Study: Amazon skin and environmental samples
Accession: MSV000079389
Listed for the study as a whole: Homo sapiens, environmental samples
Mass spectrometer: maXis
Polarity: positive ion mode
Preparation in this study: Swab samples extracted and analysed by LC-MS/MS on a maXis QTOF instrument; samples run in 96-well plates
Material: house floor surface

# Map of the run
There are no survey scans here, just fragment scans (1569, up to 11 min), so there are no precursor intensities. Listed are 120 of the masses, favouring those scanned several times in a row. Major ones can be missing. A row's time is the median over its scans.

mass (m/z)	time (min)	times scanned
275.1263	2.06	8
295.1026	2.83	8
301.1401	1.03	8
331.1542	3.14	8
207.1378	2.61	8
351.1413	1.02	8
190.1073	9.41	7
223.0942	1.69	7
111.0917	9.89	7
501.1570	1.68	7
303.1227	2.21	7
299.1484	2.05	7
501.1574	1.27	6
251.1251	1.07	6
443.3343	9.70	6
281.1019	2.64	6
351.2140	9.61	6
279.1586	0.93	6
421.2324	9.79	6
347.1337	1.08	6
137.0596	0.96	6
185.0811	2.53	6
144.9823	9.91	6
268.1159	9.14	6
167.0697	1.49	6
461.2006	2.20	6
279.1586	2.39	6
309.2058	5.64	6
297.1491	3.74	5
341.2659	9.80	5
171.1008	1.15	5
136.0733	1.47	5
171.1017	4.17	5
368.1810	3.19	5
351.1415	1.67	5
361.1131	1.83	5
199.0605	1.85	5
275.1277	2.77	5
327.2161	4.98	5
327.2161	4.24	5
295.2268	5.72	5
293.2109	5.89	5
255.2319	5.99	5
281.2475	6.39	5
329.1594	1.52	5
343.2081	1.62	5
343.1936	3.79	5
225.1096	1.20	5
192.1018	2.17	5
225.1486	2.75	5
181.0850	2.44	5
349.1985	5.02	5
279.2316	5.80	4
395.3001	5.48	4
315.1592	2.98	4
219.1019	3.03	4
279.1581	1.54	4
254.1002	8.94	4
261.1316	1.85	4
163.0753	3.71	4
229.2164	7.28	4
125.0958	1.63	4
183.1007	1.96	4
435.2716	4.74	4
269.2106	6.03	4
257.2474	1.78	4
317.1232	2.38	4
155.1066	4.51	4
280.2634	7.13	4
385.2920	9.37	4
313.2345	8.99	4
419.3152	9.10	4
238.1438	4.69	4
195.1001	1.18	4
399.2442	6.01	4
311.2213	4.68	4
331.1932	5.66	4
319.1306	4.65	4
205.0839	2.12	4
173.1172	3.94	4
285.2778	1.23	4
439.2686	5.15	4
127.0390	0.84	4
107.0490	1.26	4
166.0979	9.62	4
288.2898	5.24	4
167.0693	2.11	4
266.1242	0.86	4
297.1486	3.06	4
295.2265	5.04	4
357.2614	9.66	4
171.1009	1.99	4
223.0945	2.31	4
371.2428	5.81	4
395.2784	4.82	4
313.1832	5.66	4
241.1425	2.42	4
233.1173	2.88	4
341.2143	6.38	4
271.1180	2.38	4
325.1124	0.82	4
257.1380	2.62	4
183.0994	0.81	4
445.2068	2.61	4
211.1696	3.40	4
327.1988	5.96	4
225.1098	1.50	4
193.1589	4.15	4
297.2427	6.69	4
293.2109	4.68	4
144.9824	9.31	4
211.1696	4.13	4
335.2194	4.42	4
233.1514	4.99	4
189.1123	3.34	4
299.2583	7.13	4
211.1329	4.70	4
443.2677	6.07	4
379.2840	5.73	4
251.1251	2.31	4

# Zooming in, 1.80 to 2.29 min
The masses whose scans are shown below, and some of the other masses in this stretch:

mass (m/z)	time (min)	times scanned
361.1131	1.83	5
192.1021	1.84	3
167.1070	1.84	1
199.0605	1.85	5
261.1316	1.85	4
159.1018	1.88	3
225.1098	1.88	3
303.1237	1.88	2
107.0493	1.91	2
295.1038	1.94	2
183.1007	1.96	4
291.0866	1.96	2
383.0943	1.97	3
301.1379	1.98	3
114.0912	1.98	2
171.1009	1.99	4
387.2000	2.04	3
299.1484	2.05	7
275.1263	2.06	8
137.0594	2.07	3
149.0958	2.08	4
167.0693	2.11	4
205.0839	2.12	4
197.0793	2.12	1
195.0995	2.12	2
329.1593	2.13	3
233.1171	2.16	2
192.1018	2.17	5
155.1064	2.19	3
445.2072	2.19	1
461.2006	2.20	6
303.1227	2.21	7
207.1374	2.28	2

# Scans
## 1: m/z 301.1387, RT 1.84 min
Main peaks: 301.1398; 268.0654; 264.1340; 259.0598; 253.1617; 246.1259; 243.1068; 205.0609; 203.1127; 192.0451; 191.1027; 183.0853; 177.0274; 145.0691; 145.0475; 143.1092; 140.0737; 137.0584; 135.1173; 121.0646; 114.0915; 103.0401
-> Fragments with one fitting formula: 135.1173 C10H15+.

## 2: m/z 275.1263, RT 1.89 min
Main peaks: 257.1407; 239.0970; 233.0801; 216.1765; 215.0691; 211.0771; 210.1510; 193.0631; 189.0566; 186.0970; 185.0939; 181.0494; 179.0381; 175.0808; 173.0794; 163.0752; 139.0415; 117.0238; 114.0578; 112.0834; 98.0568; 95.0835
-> Tentative composition C14H20NaO4+. Much of the strong signal is not assigned to this ion.

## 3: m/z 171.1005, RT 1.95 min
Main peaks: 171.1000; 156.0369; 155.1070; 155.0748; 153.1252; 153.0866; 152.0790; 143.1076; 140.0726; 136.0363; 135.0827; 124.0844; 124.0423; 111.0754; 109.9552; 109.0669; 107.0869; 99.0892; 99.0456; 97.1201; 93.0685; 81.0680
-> Fragments with one fitting formula: 155.1070 C9H15O2+, 143.1076 C8H15O2+.

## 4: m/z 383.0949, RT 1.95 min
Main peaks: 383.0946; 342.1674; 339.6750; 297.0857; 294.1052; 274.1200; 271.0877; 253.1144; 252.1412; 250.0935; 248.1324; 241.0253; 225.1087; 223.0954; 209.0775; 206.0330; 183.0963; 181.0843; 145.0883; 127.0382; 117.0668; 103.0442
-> Tentative composition C15H20NaO10+. Another ion of the same compound would help confirm this.

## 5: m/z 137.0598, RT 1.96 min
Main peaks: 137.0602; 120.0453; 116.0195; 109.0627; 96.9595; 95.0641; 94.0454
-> Likely formula C8H8O2 ([M+H]+, ion C8H9O2+).

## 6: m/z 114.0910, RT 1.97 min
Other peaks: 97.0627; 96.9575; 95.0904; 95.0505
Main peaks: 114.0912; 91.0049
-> The ion is C6H12NO+. A better scan would help confirm this.

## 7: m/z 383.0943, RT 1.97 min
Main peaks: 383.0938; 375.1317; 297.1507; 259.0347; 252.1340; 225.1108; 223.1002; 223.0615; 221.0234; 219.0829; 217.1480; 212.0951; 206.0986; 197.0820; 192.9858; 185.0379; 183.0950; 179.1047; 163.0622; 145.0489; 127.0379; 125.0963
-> Not annotated.

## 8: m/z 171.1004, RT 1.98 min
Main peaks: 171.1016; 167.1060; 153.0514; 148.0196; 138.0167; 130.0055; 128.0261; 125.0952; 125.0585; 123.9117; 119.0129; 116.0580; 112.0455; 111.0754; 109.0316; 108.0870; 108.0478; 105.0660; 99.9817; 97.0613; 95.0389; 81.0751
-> Mass differences fit CH2O2 to 125.0952, C2H6O to 125.0585.

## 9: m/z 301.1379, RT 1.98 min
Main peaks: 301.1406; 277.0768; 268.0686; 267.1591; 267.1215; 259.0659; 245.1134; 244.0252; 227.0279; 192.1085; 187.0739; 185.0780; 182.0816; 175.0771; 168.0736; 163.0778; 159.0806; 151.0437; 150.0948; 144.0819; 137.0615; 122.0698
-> No confident match or formula.

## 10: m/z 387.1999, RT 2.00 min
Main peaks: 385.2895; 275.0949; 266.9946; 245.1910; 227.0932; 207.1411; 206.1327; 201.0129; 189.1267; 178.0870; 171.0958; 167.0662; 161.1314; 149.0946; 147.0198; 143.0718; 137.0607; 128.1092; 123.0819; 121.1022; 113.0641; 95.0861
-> Fragments with one fitting formula: 137.0607 C8H9O2+, 121.1022 C9H13+, 95.0861 C7H11+.

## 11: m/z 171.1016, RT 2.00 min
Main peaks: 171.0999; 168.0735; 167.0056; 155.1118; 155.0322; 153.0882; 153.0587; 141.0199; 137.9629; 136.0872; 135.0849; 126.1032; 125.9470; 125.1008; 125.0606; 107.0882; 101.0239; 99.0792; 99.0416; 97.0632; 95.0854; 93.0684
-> Mass differences fit C2H6O to 125.0606. Fragments with one fitting formula: 125.0606 C7H9O2+, 101.0239 C4H5O3+, 95.0854 C7H11+.

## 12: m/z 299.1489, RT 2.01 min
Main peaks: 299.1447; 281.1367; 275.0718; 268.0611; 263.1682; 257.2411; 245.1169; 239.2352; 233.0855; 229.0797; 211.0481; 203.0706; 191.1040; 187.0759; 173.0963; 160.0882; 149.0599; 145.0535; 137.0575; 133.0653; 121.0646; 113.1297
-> Mass differences fit H2O to 281.1367, 3 H2O to 245.1169.

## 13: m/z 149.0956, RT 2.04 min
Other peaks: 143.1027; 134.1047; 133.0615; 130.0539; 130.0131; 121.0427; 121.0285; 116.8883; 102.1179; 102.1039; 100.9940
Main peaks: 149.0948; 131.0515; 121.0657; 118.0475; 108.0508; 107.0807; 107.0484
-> Tentative composition C10H13O+. (p = 0.69).
Peak assignments:
107.0484 = C7H7O+ (C3H6 lost)
121.0657 = C8H9O+ (C2H4 lost)
149.0948 = precursor

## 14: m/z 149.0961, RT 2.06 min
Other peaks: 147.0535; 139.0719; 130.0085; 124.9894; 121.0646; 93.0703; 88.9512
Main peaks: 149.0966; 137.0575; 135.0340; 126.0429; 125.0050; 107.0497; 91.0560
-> Likely formula C10H12O ([M+H]+, ion C10H13O+). (p = 0.91).
Peak assignments:
93.0703 = C7H9+ (C3H4O lost)
107.0497 = C7H7O+ (C3H6 lost)
121.0646 = C8H9O+ (C2H4 lost)
149.0966 = precursor

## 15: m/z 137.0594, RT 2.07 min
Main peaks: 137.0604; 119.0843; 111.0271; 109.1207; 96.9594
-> Tentative composition C8H9O2+. A better scan would help confirm this.

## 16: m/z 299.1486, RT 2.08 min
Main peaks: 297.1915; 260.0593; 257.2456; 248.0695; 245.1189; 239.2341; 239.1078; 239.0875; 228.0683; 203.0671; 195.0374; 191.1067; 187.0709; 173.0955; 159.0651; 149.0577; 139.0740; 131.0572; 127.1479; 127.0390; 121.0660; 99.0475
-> Tentative composition C15H23O6+. The call may need more than this one scan. Much of the strong signal is not assigned to this ion.

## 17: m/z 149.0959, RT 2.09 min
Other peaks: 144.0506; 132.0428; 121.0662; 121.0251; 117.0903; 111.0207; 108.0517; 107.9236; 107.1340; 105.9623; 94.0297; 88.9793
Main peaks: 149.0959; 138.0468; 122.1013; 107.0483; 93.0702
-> Likely formula C10H12O ([M+H]+, ion C10H13O+). A better scan would help confirm this. (p = 0.85).
Peak assignments:
93.0702 = C7H9+ (C3H4O lost)
107.0483 = C7H7O+ (C3H6 lost)
149.0959 = precursor

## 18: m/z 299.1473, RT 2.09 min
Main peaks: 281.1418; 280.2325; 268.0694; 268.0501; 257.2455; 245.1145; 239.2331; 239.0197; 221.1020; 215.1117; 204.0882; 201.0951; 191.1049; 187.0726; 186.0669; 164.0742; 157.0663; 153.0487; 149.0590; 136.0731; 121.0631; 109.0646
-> Mass differences fit 3 H2O to 245.1145.

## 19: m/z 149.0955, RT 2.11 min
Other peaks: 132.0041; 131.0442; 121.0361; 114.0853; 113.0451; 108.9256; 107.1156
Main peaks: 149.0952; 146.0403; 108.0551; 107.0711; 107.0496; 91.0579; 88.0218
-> Likely formula C10H12O ([M+H]+, ion C10H13O+). A better scan would help confirm this. (p = 0.83).
Peak assignments:
107.0496 = C7H7O+ (C3H6 lost)
149.0952 = precursor

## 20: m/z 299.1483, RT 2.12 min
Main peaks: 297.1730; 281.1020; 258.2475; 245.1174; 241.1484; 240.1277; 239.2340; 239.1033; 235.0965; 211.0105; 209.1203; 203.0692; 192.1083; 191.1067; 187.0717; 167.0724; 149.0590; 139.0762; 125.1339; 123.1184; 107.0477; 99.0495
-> Mass differences fit 3 H2O to 245.1174. Fragments with one fitting formula: 139.0762 C8H11O2+.

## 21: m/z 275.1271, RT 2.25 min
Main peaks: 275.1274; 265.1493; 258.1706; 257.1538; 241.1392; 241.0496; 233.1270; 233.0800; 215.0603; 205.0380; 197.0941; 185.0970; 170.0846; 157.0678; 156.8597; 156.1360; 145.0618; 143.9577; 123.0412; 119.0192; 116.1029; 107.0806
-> Mass differences fit H2S to 241.1392, C3H6 to 233.0800. Fragments with one fitting formula: 107.0806 C3H11N2O2+.

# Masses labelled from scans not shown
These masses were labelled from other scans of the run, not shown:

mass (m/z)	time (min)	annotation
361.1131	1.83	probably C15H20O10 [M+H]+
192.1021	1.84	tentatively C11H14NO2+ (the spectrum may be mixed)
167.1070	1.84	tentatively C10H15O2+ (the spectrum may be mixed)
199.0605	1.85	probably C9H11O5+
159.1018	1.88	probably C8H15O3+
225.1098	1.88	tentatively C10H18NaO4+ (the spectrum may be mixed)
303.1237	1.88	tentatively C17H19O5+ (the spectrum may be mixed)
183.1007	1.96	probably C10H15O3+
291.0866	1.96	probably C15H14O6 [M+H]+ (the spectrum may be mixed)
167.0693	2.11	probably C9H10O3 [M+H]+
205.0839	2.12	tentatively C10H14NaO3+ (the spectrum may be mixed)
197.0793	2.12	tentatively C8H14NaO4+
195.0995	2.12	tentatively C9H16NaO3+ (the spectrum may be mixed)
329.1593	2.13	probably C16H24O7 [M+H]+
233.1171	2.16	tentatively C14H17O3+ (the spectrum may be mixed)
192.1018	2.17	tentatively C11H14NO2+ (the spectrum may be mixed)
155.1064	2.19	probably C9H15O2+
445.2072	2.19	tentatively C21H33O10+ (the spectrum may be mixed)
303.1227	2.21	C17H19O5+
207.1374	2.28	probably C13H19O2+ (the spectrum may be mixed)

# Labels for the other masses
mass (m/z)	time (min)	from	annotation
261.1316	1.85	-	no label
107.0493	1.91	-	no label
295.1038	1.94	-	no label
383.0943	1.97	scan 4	tentatively C15H20NaO10+
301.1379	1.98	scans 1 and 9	no label
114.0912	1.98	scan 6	probably C6H12NO+
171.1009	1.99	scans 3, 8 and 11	no label
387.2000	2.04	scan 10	no label
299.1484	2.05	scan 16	tentatively C15H23O6+ (the spectrum may be mixed)
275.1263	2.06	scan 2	tentatively C14H20NaO4+ (the spectrum may be mixed)
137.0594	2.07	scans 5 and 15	probably C8H8O2 [M+H]+
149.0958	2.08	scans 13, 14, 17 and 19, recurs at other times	probably C10H12O [M+H]+ (perhaps background, or a peak's tail)
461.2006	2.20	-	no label